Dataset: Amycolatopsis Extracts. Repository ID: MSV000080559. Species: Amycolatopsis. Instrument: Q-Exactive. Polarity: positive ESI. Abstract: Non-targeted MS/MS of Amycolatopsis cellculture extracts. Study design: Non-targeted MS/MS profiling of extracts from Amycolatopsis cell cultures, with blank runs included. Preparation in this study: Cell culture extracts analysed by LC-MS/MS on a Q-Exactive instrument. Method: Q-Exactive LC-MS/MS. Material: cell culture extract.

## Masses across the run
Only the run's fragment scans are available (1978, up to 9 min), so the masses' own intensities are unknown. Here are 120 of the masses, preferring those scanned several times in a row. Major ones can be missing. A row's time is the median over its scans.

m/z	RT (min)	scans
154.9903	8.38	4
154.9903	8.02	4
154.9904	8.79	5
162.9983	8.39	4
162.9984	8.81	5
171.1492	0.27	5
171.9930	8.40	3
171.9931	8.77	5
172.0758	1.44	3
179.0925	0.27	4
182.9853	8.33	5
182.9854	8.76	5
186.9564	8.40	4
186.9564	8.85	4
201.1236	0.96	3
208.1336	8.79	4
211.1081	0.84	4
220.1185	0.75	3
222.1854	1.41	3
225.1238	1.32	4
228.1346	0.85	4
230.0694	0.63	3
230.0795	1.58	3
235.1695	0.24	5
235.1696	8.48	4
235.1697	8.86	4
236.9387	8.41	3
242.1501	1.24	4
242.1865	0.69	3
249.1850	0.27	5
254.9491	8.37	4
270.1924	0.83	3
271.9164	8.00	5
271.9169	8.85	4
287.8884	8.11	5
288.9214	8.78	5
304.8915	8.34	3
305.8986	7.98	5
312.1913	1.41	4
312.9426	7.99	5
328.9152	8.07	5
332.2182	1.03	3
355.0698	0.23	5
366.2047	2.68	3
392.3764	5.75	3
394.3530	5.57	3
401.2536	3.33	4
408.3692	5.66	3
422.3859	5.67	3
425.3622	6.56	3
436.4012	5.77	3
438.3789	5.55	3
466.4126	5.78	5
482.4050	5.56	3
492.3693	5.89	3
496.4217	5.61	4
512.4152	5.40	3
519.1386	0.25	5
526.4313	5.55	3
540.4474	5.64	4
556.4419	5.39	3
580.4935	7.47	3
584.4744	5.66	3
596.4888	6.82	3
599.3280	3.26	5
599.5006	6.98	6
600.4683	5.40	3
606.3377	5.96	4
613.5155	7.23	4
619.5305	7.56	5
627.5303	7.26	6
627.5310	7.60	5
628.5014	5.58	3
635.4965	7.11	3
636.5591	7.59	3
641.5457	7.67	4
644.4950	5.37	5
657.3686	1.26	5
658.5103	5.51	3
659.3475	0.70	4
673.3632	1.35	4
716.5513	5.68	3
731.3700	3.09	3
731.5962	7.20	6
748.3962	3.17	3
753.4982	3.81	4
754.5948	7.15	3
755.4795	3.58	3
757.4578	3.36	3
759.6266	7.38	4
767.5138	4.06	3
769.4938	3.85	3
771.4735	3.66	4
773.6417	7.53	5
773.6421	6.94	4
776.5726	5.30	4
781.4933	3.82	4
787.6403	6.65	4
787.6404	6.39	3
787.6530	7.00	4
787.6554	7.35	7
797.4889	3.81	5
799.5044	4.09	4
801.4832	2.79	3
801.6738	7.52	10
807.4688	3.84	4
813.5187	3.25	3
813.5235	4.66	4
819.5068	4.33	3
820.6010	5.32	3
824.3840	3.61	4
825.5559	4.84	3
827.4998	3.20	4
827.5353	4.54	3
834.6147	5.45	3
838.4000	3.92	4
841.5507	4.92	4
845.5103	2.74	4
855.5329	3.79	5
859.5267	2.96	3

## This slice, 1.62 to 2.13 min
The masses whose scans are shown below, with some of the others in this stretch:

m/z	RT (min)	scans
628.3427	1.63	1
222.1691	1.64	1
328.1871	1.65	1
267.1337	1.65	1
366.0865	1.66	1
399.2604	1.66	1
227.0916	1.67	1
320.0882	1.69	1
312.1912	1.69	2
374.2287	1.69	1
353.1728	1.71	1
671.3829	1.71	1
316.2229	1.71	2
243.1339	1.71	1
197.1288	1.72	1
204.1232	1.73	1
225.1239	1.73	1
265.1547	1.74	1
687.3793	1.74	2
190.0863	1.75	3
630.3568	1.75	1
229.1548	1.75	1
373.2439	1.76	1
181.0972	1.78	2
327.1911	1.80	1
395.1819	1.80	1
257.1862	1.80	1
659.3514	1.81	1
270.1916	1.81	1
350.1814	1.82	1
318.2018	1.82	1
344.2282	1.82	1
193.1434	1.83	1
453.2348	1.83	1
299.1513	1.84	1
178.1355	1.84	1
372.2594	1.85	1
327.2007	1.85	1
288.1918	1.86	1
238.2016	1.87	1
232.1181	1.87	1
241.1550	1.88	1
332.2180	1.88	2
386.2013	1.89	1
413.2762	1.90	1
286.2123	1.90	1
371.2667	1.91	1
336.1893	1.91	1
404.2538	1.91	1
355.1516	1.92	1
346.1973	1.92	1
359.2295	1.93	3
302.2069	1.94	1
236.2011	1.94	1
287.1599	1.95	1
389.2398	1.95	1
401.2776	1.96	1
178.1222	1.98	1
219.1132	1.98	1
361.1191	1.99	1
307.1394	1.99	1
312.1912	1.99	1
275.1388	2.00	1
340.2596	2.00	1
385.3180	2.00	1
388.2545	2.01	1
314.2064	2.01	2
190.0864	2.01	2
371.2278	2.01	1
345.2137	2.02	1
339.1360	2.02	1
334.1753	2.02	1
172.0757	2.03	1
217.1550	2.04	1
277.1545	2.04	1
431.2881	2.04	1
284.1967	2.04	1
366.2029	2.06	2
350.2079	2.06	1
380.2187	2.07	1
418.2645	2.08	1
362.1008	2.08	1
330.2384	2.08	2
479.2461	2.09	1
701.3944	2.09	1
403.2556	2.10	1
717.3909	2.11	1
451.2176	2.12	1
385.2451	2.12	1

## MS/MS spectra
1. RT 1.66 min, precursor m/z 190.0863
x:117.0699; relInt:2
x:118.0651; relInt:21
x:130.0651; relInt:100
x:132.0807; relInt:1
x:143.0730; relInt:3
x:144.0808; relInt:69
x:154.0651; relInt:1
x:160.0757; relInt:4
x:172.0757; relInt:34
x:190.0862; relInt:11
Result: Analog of Indolelactic acid (O=C(O)C(O)Cc1c[nH]c2ccccc12); mass difference -15.9949, -O. So [M+H]+ of C11H11NO2. Treat the relationship as a lead only.
Peak assignments: 190.0862 = C11H12NO2+ (precursor); 172.0757 = C11H10NO+ loss of H2O; 160.0757 = C10H10NO+ loss of CH2O; 154.0651 = C11H8N+ loss of 2 H2O; 144.0808 = C10H10N+ loss of CH2O2; 132.0807 = C9H10N+ loss of C2H2O2; 130.0651 = C9H8N+ loss of C2H4O2; 118.0651 = C8H8N+ loss of C3H4O2; 117.0699 = C9H9+ loss of C2H3NO2

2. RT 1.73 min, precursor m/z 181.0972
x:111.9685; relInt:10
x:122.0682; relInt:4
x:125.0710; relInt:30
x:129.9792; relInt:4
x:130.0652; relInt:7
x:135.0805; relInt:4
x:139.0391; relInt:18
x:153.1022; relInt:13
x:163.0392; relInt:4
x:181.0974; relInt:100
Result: Ion formula C9H13N2O2+; adduct and structure open.

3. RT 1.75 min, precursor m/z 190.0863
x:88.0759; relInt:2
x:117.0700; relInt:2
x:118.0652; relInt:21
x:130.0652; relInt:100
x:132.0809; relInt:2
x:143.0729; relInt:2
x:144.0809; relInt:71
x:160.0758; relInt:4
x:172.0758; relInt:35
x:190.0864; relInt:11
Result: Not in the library, but it fragments like Indolelactic acid (O=C(O)C(O)Cc1c[nH]c2ccccc12) offset by -15.9949 = -O. Ion C11H12NO2+, neutral C11H11NO2. Treat the relationship as a lead only.
Peak assignments: 190.0864 = C11H12NO2+ (precursor); 172.0758 = C11H10NO+ loss of H2O; 160.0758 = C10H10NO+ loss of CH2O; 144.0809 = C10H10N+ loss of CH2O2; 132.0809 = C9H10N+ loss of C2H2O2; 130.0652 = C9H8N+ loss of C2H4O2; 118.0652 = C8H8N+ loss of C3H4O2; 117.0700 = C9H9+ loss of C2H3NO2

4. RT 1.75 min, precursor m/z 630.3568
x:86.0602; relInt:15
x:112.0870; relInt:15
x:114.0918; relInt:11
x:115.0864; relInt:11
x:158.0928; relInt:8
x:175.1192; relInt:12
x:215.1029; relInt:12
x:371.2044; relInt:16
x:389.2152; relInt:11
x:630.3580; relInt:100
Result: By mass alone: 115.0864 C5H11N2O+, 114.0918 C6H12NO+, 112.0870 C5H10N3+, 86.0602 C4H8NO+.

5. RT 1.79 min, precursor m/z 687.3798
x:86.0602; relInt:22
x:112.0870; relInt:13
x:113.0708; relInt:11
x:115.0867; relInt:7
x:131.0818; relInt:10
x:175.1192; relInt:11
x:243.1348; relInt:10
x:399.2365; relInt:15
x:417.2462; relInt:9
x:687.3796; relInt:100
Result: By mass alone: 131.0818 C5H11N2O2+, 115.0867 C5H11N2O+, 113.0708 C5H9N2O+, 112.0870 C5H10N3+, 86.0602 C4H8NO+.

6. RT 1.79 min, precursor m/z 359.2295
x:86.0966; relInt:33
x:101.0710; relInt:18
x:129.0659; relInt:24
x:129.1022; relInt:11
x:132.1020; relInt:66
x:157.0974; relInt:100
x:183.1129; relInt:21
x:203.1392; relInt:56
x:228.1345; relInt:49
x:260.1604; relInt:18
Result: C16H31N4O5+; most likely C16H30N4O5 as [M+H]+. No structure assigned. Estimated probability 1.00.
Peak assignments: 260.1604 = C11H22N3O4+ loss of C5H9NO; 228.1345 = C10H18N3O3+; 203.1392 = C9H19N2O3+; 183.1129 = C9H15N2O2+; 157.0974 = C7H13N2O2+; 132.1020 = C6H14NO2+; 129.1022 = C6H13N2O+; 129.0659 = C5H9N2O2+; 101.0710 = C4H9N2O+; 86.0966 = C5H12N+

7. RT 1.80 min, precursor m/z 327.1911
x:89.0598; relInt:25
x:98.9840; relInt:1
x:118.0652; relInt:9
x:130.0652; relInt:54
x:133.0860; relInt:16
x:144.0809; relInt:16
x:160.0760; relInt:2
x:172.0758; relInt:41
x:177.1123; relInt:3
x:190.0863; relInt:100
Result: By mass alone: 118.0652 C8H8N+, 89.0598 C4H9O2+. Often a marker: 89.0598 (polyethylene glycol unit); isomers are possible. Candidate ion formulas, none certain: C16H27N2O5+, score 0.24.

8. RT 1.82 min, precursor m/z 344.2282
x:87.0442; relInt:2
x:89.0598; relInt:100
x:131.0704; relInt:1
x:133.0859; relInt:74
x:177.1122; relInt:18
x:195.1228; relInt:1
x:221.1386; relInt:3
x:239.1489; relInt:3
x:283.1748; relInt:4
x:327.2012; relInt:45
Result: C14H30O8, seen as [M+NH4]+; assigned to heptaethylene glycol, OCCOCCOCCOCCOCCOCCOCCO. Estimated probability 0.96. Likely class: Organooxygen compounds.
Peak assignments: 327.2012 = C14H31O8+ loss of NH3; 177.1122 = C8H17O4+; 133.0859 = C6H13O3+; 89.0598 = C4H9O2+
Chance of each structure for C14H30O8 [M+NH4]+: heptaethylene glycol, OCCOCCOCCOCCOCCOCCOCCO, p=0.96; something else, p=0.04

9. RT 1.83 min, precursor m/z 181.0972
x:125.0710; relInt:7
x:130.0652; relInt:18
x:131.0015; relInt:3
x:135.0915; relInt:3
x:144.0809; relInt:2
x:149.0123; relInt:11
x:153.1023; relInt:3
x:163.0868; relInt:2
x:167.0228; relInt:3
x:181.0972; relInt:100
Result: Ion formula C9H13N2O2+; adduct and structure open.

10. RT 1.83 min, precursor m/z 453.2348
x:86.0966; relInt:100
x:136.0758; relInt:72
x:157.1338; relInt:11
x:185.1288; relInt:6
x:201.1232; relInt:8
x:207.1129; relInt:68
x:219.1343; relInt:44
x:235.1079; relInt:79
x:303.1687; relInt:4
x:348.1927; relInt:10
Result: C21H33N4O7+; most likely C21H32N4O7 as [M+H]+. No structure assigned. Estimated probability 1.00. Likely class: Polypeptides.
Peak assignments: 348.1927 = C18H26N3O4+; 235.1079 = C12H15N2O3+; 219.1343 = C9H19N2O4+; 207.1129 = C11H15N2O2+; 201.1232 = C9H17N2O3+; 185.1288 = C9H17N2O2+; 157.1338 = C8H17N2O+; 136.0758 = C8H10NO+; 86.0966 = C5H12N+

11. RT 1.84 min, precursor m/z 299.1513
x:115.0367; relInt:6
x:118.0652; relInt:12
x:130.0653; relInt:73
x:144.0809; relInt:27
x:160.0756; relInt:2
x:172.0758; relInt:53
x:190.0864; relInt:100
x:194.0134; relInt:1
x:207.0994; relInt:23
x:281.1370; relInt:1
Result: Candidate ion formulas, none certain: C16H19N4O2+, score 0.67. If right, neutral C16H18N4O2, [M+H]+. Under C16H19N4O2+: peaks explained: 190.0864 C11H12NO2+, 172.0758 C11H10NO+, 144.0809 C10H10N+, 130.0653 C9H8N+, 118.0652 C8H8N+.

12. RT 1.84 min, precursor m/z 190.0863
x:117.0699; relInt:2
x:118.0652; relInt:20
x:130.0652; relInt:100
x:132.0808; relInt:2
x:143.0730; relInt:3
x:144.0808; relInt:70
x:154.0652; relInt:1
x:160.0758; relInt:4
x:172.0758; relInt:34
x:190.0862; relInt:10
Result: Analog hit: Indolelactic acid | O=C(O)C(O)Cc1c[nH]c2ccccc12 | [M+H]+ | delta -15.9949 | -O. Likely C11H11NO2, observed as [M+H]+. Treat the relationship as a lead only.
Peak assignments: 190.0862 = C11H12NO2+ (precursor); 172.0758 = C11H10NO+ loss of H2O; 160.0758 = C10H10NO+ loss of CH2O; 154.0652 = C11H8N+ loss of 2 H2O; 144.0808 = C10H10N+ loss of CH2O2; 132.0808 = C9H10N+ loss of C2H2O2; 130.0652 = C9H8N+ loss of C2H4O2; 118.0652 = C8H8N+ loss of C3H4O2; 117.0699 = C9H9+ loss of C2H3NO2

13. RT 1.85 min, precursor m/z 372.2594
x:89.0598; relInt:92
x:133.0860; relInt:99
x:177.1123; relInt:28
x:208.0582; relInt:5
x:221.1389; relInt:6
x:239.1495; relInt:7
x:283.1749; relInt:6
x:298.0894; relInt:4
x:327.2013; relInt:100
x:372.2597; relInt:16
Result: C16H38NO8+; most likely C16H34O8 as [M+NH4]+. No structure assigned. Estimated probability 0.95.
Peak assignments: 372.2597 = C16H38NO8+ (precursor); 327.2013 = C14H31O8+ loss of C2H7N; 283.1749 = C12H27O7+ loss of C4H11NO; 239.1495 = C10H23O6+; 177.1123 = C8H17O4+; 133.0860 = C6H13O3+; 89.0598 = C4H9O2+
Chance of each structure for C16H34O8 [M+NH4]+: CCOCCOCCOCCOCCOCCOCCOCCO, p=0.20; something else, p=0.80

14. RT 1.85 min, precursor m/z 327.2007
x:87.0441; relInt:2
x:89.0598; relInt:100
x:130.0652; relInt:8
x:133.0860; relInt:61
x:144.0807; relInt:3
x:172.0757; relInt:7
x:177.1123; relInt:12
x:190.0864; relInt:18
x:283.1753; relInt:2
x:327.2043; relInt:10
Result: Comes out with scan 8, and the two masses fit one molecule, C14H30O8, as [M+NH4]+ there and [M+H]+ here. That would make the ion C14H31O8+.
Peak assignments: 327.2043 = C14H31O8+ (precursor); 177.1123 = C8H17O4+; 133.0860 = C6H13O3+; 89.0598 = C4H9O2+

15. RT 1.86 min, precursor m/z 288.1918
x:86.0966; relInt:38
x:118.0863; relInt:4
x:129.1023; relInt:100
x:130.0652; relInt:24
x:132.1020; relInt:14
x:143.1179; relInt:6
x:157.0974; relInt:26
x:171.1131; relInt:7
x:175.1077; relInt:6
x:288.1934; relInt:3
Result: C13H26N3O4+; most likely C13H25N3O4 as [M+H]+. No structure assigned. Estimated probability 0.98.
Peak assignments: 288.1934 = C13H26N3O4+ (precursor); 175.1077 = C7H15N2O3+; 171.1131 = C8H15N2O2+; 157.0974 = C7H13N2O2+; 143.1179 = C7H15N2O+; 132.1020 = C6H14NO2+; 130.0652 = C9H8N+; 129.1023 = C6H13N2O+; 86.0966 = C5H12N+
Chance of each structure for C13H25N3O4 [M+H]+: Gly-Val-Leu, CC(C)CC(NC(=O)C(NC(=O)CN)C(C)C)C(=O)O, p=0.10; Gly-Leu-Val, CC(C)CC(NC(=O)CN)C(=O)NC(C(=O)O)C(C)C, p=0.08; Leu-Gly-Val, CC(C)CC(N)C(=O)NCC(=O)NC(C(=O)O)C(C)C, p=0.07; Gly-Ile-Val, CCC(C)C(NC(=O)CN)C(=O)NC(C(=O)O)C(C)C, p=0.06; Gly-Val-Ile, CCC(C)C(NC(=O)C(NC(=O)CN)C(C)C)C(=O)O, p=0.05; something else, p=0.64

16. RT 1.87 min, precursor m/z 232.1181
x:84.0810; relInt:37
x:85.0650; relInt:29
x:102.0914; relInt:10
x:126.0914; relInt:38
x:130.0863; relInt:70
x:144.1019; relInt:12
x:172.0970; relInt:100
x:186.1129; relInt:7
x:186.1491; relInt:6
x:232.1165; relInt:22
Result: C10H18NO5+; most likely C10H17NO5 as [M+H]+. No structure assigned. Estimated probability 0.99. Likely class: Carboxylic acids and derivatives.
Peak assignments: 232.1165 = C10H18NO5+ (precursor); 186.1129 = C9H16NO3+ loss of CH2O2; 172.0970 = C8H14NO3+ loss of C2H4O2; 144.1019 = C7H14NO2+ loss of C3H4O3; 130.0863 = C6H12NO2+; 126.0914 = C7H12NO+; 102.0914 = C5H12NO+; 85.0650 = C5H9O+; 84.0810 = C5H10N+
Chance of each structure for C10H17NO5 [M+H]+: 2-acetamidooctanedioic acid, CC(=O)NC(CCCCCC(=O)O)C(=O)O, p=0.05; CC(=O)NC(CC(C)COC(C)=O)C(=O)O (in silico), p=0.05; CC(=O)NC(CCCCOC(C)=O)C(=O)O (in silico), p=0.04; something else, p=0.86

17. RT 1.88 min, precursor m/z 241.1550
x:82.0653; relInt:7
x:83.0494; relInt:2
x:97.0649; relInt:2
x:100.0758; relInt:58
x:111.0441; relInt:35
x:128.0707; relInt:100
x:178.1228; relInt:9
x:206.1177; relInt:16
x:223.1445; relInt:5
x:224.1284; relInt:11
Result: Ion formula C12H21N2O3+; adduct and structure open. Estimated probability 1.00.
Peak assignments: 224.1284 = C12H18NO3+ loss of NH3; 223.1445 = C12H19N2O2+ loss of H2O; 206.1177 = C12H16NO2+ loss of H2O + NH3; 178.1228 = C11H16NO+ loss of CH5NO2; 128.0707 = C6H10NO2+; 111.0441 = C6H7O2+; 100.0758 = C5H10NO+; 82.0653 = C5H8N+

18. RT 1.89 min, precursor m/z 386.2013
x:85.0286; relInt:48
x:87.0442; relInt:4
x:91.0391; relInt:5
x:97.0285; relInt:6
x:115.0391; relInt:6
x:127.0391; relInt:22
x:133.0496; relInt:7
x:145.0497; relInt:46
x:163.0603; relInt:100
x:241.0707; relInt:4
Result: By mass alone: 115.0391 C5H7O3+, 85.0286 C4H5O2+.

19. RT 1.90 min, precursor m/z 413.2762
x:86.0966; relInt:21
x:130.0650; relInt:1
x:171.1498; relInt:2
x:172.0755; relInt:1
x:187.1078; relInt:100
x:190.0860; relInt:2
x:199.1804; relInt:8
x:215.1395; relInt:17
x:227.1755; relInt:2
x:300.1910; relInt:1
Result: C20H37N4O5+; most likely C20H36N4O5 as [M+H]+. No structure assigned. Estimated probability 0.97.
Peak assignments: 215.1395 = C10H19N2O3+; 199.1804 = C11H23N2O+; 187.1078 = C8H15N2O3+; 86.0966 = C5H12N+

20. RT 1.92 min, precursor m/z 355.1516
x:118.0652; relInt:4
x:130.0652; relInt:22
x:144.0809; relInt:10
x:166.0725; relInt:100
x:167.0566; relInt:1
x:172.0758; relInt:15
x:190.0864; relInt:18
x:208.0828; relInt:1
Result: By mass alone: 144.0809 C10H10N+, 130.0652 C9H8N+. Often a marker: 130.0652 (indole methylene); isomers are possible.

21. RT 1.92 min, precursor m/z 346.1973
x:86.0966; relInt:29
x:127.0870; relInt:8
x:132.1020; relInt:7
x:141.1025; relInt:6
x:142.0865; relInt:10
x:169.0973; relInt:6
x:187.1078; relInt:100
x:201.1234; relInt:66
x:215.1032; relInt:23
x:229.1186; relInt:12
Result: C15H28N3O6+; most likely C15H27N3O6 as [M+H]+. No structure assigned. Estimated probability 0.99. Likely class: Polypeptides.
Peak assignments: 229.1186 = C10H17N2O4+; 215.1032 = C9H15N2O4+; 201.1234 = C9H17N2O3+; 187.1078 = C8H15N2O3+; 169.0973 = C8H13N2O2+; 142.0865 = C7H12NO2+; 141.1025 = C7H13N2O+; 132.1020 = C6H14NO2+; 127.0870 = C6H11N2O+; 86.0966 = C5H12N+
Chance of each structure for C15H27N3O6 [M+H]+: Val-Asp-Ile, CCC(C)C(NC(=O)C(CC(=O)O)NC(=O)C(N)C(C)C)C(=O)O, p=0.06; Asp-Val-Ile, CCC(C)C(NC(=O)C(NC(=O)C(N)CC(=O)O)C(C)C)C(=O)O, p=0.04; Leu-Asp-Val, CC(C)CC(N)C(=O)NC(CC(=O)O)C(=O)NC(C(=O)O)C(C)C, p=0.04; Val-Asp-Leu, CC(C)CC(NC(=O)C(CC(=O)O)NC(=O)C(N)C(C)C)C(=O)O, p=0.03; Asp-Val-Leu, CC(C)CC(NC(=O)C(NC(=O)C(N)CC(=O)O)C(C)C)C(=O)O, p=0.03; something else, p=0.80

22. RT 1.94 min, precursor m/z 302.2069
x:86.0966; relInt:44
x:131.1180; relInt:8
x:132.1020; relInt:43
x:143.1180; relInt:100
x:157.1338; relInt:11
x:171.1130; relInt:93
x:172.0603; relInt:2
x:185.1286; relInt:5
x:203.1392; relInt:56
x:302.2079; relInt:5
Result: C14H28N3O4+; most likely C14H27N3O4 as [M+H]+. No structure assigned. Estimated probability 1.00. Likely class: Polypeptides.
Peak assignments: 302.2079 = C14H28N3O4+ (precursor); 203.1392 = C9H19N2O3+ loss of C5H9NO; 185.1286 = C9H17N2O2+; 171.1130 = C8H15N2O2+; 157.1338 = C8H17N2O+; 143.1180 = C7H15N2O+; 132.1020 = C6H14NO2+; 131.1180 = C6H15N2O+; 86.0966 = C5H12N+
Chance of each structure for C14H27N3O4 [M+H]+: Val-Ala-Ile, CCC(C)C(NC(=O)C(C)NC(=O)C(N)C(C)C)C(=O)O, p=0.12; Val-Ala-Leu, CC(C)CC(NC(=O)C(C)NC(=O)C(N)C(C)C)C(=O)O, p=0.09; something else, p=0.79

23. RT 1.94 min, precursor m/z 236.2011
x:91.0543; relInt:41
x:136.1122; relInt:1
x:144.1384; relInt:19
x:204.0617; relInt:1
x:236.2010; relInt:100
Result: C15H26NO+; most likely C15H25NO as [M+H]+. No structure assigned. Estimated probability 0.92. Likely class: Benzene and substituted derivatives.
Peak assignments: 236.2010 = C15H26NO+ (precursor); 144.1384 = C8H18NO+ loss of C7H8; 91.0543 = C7H7+
Chance of each structure for C15H25NO [M+H]+: 8-(benzylamino)octan-1-ol, OCCCCCCCCNCc1ccccc1, p=0.16; something else, p=0.84

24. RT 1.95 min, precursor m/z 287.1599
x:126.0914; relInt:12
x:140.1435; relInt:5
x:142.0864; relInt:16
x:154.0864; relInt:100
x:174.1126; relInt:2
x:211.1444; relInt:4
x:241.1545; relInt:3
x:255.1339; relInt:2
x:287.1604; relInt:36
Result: C13H23N2O5+; most likely C13H22N2O5 as [M+H]+. No structure assigned. Estimated probability 0.92. Likely class: Carboxylic acids and derivatives.
Peak assignments: 287.1604 = C13H23N2O5+ (precursor); 154.0864 = C8H12NO2+; 142.0864 = C7H12NO2+; 140.1435 = C9H18N+; 126.0914 = C7H12NO+

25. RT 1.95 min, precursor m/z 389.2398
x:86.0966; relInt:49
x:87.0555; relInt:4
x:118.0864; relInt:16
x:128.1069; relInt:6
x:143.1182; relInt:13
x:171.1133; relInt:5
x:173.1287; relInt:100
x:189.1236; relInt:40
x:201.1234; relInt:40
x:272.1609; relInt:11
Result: C17H33N4O6+; most likely C17H32N4O6 as [M+H]+. No structure assigned. Estimated probability 0.95.
Peak assignments: 272.1609 = C12H22N3O4+; 201.1234 = C9H17N2O3+; 189.1236 = C8H17N2O3+; 173.1287 = C8H17N2O2+; 171.1133 = C8H15N2O2+; 143.1182 = C7H15N2O+; 128.1069 = C7H14NO+; 118.0864 = C5H12NO2+; 87.0555 = C3H7N2O+; 86.0966 = C5H12N+
Chance of each structure for C17H32N4O6 [M+H]+: CC(C)CC(NC(=O)C(N)CO)C(=O)NC(CC(C)C)C(=O)NCC(=O)O (in silico), p=0.12; CCC(C)C(NC(=O)C(N)CO)C(=O)NC(CC(C)C)C(=O)NCC(=O)O (in silico), p=0.03; something else, p=0.85

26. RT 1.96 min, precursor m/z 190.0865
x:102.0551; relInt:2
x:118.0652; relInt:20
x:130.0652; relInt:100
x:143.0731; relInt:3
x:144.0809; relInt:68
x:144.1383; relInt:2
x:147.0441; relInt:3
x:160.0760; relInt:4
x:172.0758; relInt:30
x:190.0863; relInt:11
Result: Level 3: related to the [M+H]+ ion of Indolelactic acid, O=C(O)C(O)Cc1c[nH]c2ccccc12, with -O (-15.9949 Da). Likely C11H11NO2, observed as [M+H]+. The formula is firmer than the structure.
Peak assignments: 190.0863 = C11H12NO2+ (precursor); 172.0758 = C11H10NO+ loss of H2O; 160.0760 = C10H10NO+ loss of CH2O; 144.0809 = C10H10N+ loss of CH2O2; 130.0652 = C9H8N+ loss of C2H4O2; 118.0652 = C8H8N+ loss of C3H4O2

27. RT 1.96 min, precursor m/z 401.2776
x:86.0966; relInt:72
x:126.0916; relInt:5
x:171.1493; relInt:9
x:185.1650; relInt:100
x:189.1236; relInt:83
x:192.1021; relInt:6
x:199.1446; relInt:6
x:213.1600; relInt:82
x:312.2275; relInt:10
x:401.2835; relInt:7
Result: C19H37N4O5+; most likely C19H36N4O5 as [M+H]+. No structure assigned. Estimated probability 0.94. Likely class: Polypeptides.
Peak assignments: 312.2275 = C16H30N3O3+ loss of C3H7NO2; 213.1600 = C11H21N2O2+; 199.1446 = C10H19N2O2+; 192.1021 = C11H14NO2+; 189.1236 = C8H17N2O3+; 185.1650 = C10H21N2O+; 171.1493 = C9H19N2O+; 126.0916 = C7H12NO+; 86.0966 = C5H12N+

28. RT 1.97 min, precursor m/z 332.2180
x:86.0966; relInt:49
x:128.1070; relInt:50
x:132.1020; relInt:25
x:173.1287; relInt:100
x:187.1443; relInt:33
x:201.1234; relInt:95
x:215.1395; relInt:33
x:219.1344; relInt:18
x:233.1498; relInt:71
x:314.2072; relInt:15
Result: C15H30N3O5+; most likely C15H29N3O5 as [M+H]+. No structure assigned. Estimated probability 1.00. Likely class: Polypeptides.
Peak assignments: 314.2072 = C15H28N3O4+ loss of H2O; 233.1498 = C10H21N2O4+ loss of C5H9NO; 219.1344 = C9H19N2O4+; 215.1395 = C10H19N2O3+; 201.1234 = C9H17N2O3+; 187.1443 = C9H19N2O2+; 173.1287 = C8H17N2O2+; 132.1020 = C6H14NO2+; 128.1070 = C7H14NO+; 86.0966 = C5H12N+
Chance of each structure for C15H29N3O5 [M+H]+: Val-Thr-Ile, CCC(C)C(NC(=O)C(NC(=O)C(N)C(C)C)C(C)O)C(=O)O, p=0.08; Val-Thr-Leu, CC(C)CC(NC(=O)C(NC(=O)C(N)C(C)C)C(C)O)C(=O)O, p=0.06; something else, p=0.86

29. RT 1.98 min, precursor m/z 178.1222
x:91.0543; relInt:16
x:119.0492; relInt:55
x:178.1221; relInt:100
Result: Ion formula C11H16NO+; adduct and structure open. Estimated probability 1.00.
Peak assignments: 178.1221 = C11H16NO+ (precursor); 119.0492 = C8H7O+ loss of C3H9N; 91.0543 = C7H7+ loss of C4H9NO

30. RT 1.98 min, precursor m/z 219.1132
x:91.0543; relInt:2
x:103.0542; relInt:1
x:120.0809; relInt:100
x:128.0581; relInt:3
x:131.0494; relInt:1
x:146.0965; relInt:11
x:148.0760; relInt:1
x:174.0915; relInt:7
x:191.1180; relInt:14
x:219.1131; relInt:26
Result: Ion formula C12H15N2O2+; adduct and structure open. Estimated probability 1.00. Likely class: Carboxylic acids and derivatives.
Peak assignments: 219.1131 = C12H15N2O2+ (precursor); 191.1180 = C11H15N2O+ loss of CO; 174.0915 = C11H12NO+ loss of CH3NO; 146.0965 = C10H12N+ loss of C2H3NO2; 120.0809 = C8H10N+ loss of C4H5NO2
Chance of each structure for C12H14N2O2 [M+H]+: Cyclo(L-Phe-Ala), CC1NC(=O)C(Cc2ccccc2)NC1=O, p=0.46; something else, p=0.54

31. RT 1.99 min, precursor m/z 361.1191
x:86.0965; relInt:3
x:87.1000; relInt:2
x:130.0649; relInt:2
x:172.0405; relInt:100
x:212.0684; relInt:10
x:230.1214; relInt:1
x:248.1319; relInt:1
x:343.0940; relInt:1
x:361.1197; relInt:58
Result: Best ion formula, uncertain: C16H22N2NaO4S+. Estimated probability 0.73.
Peak assignments: 361.1197 = C16H22N2NaO4S+ (precursor); 212.0684 = C11H11NNaO2+; 172.0405 = C5H11NNaO2S+

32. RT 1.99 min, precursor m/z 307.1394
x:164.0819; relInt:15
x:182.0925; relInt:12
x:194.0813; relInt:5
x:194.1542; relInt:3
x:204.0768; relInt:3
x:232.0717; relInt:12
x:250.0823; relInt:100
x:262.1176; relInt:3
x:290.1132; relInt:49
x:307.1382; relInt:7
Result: C14H19N4O4+; most likely C14H18N4O4 as [M+H]+. No structure assigned. Estimated probability 0.72.
Peak assignments: 307.1382 = C14H19N4O4+ (precursor); 290.1132 = C14H16N3O4+ loss of NH3; 250.0823 = C11H12N3O4+ loss of C3H7N; 232.0717 = C11H10N3O3+ loss of C3H9NO; 194.0813 = C10H12NO3+; 182.0925 = C8H12N3O2+; 164.0819 = C8H10N3O+

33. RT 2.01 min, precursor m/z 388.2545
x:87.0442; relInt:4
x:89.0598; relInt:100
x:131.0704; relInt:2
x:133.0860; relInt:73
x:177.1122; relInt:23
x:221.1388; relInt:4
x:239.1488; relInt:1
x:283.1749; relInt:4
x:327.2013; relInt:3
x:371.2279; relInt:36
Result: C16H34O9, seen as [M+NH4]+; assigned to Octaethylene glycol, OCCOCCOCCOCCOCCOCCOCCOCCO. Estimated probability 0.92.
Peak assignments: 371.2279 = C16H35O9+ loss of NH3; 177.1122 = C8H17O4+; 133.0860 = C6H13O3+; 89.0598 = C4H9O2+; 87.0442 = C4H7O2+
Chance of each structure for C16H34O9 [M+NH4]+: Octaethylene glycol, OCCOCCOCCOCCOCCOCCOCCOCCO, p=0.92; something else, p=0.08

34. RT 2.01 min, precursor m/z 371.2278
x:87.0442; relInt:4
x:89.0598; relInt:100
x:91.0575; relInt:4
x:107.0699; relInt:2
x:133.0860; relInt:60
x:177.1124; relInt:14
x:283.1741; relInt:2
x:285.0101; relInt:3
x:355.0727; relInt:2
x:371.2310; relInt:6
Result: Comes out with scan 33, and the two masses fit one molecule, C16H34O9, as [M+NH4]+ there and [M+H]+ here. That would make the ion C16H35O9+.
Peak assignments: 371.2310 = C16H35O9+ (precursor); 177.1124 = C8H17O4+; 133.0860 = C6H13O3+; 89.0598 = C4H9O2+

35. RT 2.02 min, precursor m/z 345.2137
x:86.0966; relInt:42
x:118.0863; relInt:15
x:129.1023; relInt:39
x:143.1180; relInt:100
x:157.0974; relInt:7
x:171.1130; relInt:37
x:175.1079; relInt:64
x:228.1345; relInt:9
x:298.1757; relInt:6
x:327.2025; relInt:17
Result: C15H29N4O5+; most likely C15H28N4O5 as [M+H]+. No structure assigned. Estimated probability 1.00. Likely class: Polypeptides.
Peak assignments: 327.2025 = C15H27N4O4+ loss of H2O; 298.1757 = C14H24N3O4+ loss of CH5NO; 228.1345 = C10H18N3O3+; 175.1079 = C7H15N2O3+; 171.1130 = C8H15N2O2+; 157.0974 = C7H13N2O2+; 143.1180 = C7H15N2O+; 129.1023 = C6H13N2O+; 118.0863 = C5H12NO2+; 86.0966 = C5H12N+
Chance of each structure for C15H28N4O5 [M+H]+: CCC(C)C(NC(=O)CN)C(=O)NCC(=O)NC(C(=O)O)C(C)C (in silico), p=0.06; CC(C)CC(NC(=O)CN)C(=O)NCC(=O)NC(C(=O)O)C(C)C (in silico), p=0.06; something else, p=0.88

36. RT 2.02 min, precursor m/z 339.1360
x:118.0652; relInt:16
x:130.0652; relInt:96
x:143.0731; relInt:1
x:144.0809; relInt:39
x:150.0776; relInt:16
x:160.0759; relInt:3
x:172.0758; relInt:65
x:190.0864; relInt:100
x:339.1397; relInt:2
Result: Best ion formula, uncertain: C16H23N2O4S+. This ion alone may not settle the call. Estimated probability 0.66.
Peak assignments: 339.1397 = C16H23N2O4S+ (precursor); 190.0864 = C11H12NO2+; 172.0758 = C11H10NO+; 144.0809 = C10H10N+; 130.0652 = C9H8N+; 118.0652 = C8H8N+

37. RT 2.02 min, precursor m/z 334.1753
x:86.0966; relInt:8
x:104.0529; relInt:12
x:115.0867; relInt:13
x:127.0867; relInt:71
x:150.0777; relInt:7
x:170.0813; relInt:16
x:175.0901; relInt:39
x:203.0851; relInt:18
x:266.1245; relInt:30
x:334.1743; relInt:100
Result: Best ion formula, uncertain: C17H24N3O4+. This scan alone may not settle the call. Estimated probability 0.57.
Peak assignments: 334.1743 = C17H24N3O4+ (precursor); 203.0851 = C16H11+; 170.0813 = C8H12NO3+; 127.0867 = C6H11N2O+; 115.0867 = C5H11N2O+; 86.0966 = C5H12N+
Chance of each structure for C17H23N3O4 [M+H]+: Ala-Pro-Phe, CC(N)C(=O)N1CCCC1C(=O)NC(Cc1ccccc1)C(=O)O, p=0.39; something else, p=0.61

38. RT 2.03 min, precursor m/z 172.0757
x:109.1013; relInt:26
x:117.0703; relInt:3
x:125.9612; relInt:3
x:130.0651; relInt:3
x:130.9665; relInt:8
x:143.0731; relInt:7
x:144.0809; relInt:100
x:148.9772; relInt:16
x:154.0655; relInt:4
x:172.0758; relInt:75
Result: Ion formula C11H10NO+; adduct and structure open. This scan alone may not settle the call. Estimated probability 0.91.
Peak assignments: 172.0758 = C11H10NO+ (precursor); 144.0809 = C10H10N+ loss of CO

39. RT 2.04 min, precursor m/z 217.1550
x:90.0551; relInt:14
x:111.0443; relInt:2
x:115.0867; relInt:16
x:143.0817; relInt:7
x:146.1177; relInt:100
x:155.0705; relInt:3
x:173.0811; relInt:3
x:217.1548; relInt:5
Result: C10H21N2O3+; most likely C10H20N2O3 as [M+H]+. No structure assigned. Estimated probability 0.99. Likely class: Carboxylic acids and derivatives.
Peak assignments: 217.1548 = C10H21N2O3+ (precursor); 146.1177 = C7H16NO2+ loss of C3H5NO; 143.0817 = C6H11N2O2+ loss of C4H10O; 115.0867 = C5H11N2O+; 90.0551 = C3H8NO2+
Chance of each structure for C10H20N2O3 [M+H]+: CCCCOC(=O)C(C)NC(=O)C(C)N (in silico), p=0.14; CC(C)COC(=O)C(C)NC(=O)C(C)N, p=0.10; something else, p=0.76

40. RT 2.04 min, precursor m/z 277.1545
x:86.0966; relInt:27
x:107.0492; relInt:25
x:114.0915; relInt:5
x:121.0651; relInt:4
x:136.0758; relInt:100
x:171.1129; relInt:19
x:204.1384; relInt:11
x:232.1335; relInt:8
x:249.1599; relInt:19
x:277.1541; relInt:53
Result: Level 2: Cyclo(Tyr-Leu) | C15H20N2O3 | [M+H]+ | C1(=O)NC(Cc2ccc(O)cc2)C(=O)NC1CC(C)C Isomers are not excluded.
Peak assignments: 277.1541 = C15H21N2O3+ (precursor); 249.1599 = C14H21N2O2+ loss of CO; 232.1335 = C14H18NO2+ loss of CH3NO; 204.1384 = C13H18NO+ loss of C2H3NO2; 171.1129 = C8H15N2O2+; 136.0758 = C8H10NO+; 121.0651 = C8H9O+; 114.0915 = C6H12NO+; 107.0492 = C7H7O+; 86.0966 = C5H12N+

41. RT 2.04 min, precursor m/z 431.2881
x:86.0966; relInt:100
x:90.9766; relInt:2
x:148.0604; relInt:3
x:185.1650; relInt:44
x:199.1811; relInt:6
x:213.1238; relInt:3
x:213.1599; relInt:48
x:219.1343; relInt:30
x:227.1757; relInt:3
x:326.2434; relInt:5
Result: C20H39N4O6+; most likely C20H38N4O6 as [M+H]+. No structure assigned. Estimated probability 0.97. Likely class: Polypeptides.
Peak assignments: 326.2434 = C17H32N3O3+; 219.1343 = C9H19N2O4+; 213.1599 = C11H21N2O2+; 199.1811 = C11H23N2O+; 185.1650 = C10H21N2O+; 86.0966 = C5H12N+

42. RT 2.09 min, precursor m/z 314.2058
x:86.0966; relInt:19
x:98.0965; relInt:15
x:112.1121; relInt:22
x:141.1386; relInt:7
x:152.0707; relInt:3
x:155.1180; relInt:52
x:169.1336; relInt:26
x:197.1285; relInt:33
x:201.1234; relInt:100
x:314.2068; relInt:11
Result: C15H28N3O4+; most likely C15H27N3O4 as [M+H]+. No structure assigned. Estimated probability 0.70. Likely class: Carboxylic acids and derivatives.
Peak assignments: 314.2068 = C15H28N3O4+ (precursor); 201.1234 = C9H17N2O3+; 197.1285 = C10H17N2O2+; 169.1336 = C9H17N2O+; 155.1180 = C8H15N2O+; 141.1386 = C8H17N2+; 112.1121 = C7H14N+; 98.0965 = C6H12N+; 86.0966 = C5H12N+

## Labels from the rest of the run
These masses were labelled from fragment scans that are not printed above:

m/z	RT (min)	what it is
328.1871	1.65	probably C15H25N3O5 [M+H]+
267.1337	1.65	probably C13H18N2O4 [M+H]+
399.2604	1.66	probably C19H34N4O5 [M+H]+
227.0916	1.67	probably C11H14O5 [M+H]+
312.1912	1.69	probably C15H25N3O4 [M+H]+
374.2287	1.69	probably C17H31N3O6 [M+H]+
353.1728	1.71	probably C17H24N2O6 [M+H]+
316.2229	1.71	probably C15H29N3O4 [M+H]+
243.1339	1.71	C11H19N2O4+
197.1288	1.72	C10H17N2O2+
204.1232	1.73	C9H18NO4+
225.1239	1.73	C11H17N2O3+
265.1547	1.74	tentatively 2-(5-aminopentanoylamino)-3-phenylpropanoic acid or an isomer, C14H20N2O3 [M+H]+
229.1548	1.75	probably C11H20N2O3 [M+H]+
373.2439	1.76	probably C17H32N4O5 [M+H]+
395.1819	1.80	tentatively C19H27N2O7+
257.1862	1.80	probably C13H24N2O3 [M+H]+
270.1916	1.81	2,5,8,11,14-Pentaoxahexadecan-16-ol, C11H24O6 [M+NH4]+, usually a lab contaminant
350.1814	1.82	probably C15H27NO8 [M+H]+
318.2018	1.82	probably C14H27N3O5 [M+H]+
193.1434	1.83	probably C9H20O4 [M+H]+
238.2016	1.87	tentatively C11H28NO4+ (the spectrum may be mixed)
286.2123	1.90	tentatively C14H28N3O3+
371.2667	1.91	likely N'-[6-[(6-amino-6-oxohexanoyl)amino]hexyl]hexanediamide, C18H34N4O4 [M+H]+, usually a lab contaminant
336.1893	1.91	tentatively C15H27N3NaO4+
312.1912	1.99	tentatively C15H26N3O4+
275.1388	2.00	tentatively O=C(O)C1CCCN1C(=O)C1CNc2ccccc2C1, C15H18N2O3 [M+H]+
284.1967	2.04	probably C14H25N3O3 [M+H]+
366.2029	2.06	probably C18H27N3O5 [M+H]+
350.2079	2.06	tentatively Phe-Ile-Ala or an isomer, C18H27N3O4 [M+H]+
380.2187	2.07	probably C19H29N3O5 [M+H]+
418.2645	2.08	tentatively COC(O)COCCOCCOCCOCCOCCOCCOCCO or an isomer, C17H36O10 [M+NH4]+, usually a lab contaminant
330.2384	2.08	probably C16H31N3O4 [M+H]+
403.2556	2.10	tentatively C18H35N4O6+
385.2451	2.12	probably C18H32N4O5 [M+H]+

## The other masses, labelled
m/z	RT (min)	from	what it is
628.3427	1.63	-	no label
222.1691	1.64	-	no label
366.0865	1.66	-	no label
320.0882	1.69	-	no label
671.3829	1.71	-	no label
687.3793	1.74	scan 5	no label
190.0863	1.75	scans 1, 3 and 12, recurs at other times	probably C11H11NO2 [M+H]+ (perhaps background, or a peak's tail)
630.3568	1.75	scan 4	no label
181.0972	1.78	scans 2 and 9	probably C9H13N2O2+
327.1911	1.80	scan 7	no label
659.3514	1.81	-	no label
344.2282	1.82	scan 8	heptaethylene glycol, C14H30O8 [M+NH4]+, usually a lab contaminant
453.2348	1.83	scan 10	probably C21H32N4O7 [M+H]+
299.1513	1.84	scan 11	no label
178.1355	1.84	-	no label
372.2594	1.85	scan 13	probably C16H34O8 [M+NH4]+
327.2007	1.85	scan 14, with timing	probably [M+H]+ of the molecule that gives 344.2282 (heptaethylene glycol), usually a lab contaminant
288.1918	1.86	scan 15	probably C13H25N3O4 [M+H]+
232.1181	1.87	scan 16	probably C10H17NO5 [M+H]+
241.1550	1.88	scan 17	C12H21N2O3+
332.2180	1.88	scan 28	probably C15H29N3O5 [M+H]+
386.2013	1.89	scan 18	no label
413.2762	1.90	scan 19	probably C20H36N4O5 [M+H]+
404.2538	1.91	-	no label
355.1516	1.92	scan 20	no label
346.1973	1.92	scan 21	probably C15H27N3O6 [M+H]+
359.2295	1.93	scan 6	probably C16H30N4O5 [M+H]+
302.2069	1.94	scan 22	probably C14H27N3O4 [M+H]+
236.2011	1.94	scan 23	probably C15H25NO [M+H]+
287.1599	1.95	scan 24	probably C13H22N2O5 [M+H]+
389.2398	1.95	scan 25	probably C17H32N4O6 [M+H]+
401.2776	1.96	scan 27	probably C19H36N4O5 [M+H]+
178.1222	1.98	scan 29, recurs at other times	C11H16NO+ (perhaps background, or a peak's tail)
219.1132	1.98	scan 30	C12H15N2O2+
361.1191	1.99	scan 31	tentatively C16H22N2NaO4S+
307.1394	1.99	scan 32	probably C14H18N4O4 [M+H]+
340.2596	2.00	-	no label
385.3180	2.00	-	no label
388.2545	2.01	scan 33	Octaethylene glycol, C16H34O9 [M+NH4]+, usually a lab contaminant
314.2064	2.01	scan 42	probably C15H27N3O4 [M+H]+
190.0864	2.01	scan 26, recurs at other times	probably C11H11NO2 [M+H]+ (perhaps background, or a peak's tail)
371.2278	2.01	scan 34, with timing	probably [M+H]+ of the molecule that gives 388.2545 (Octaethylene glycol), usually a lab contaminant
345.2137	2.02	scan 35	probably C15H28N4O5 [M+H]+
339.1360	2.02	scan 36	tentatively C16H23N2O4S+
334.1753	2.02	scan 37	tentatively C17H24N3O4+
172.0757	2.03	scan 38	probably C11H10NO+
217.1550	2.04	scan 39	probably C10H20N2O3 [M+H]+
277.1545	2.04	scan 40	putatively Cyclo(Tyr-Leu) or an isomer, C15H20N2O3 [M+H]+
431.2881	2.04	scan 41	probably C20H38N4O6 [M+H]+
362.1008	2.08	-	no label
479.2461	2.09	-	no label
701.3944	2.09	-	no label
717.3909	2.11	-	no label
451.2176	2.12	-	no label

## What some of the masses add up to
- At 1.82 min, 2 masses probably come from one molecule, heptaethylene glycol (C14H30O8), usually a lab contaminant: 344.2282 [M+NH4]+ and 327.2007 [M+H]+.
- At 2.01 min, 2 masses probably come from one molecule, Octaethylene glycol (C16H34O9), usually a lab contaminant: 388.2545 [M+NH4]+ and 371.2278 [M+H]+.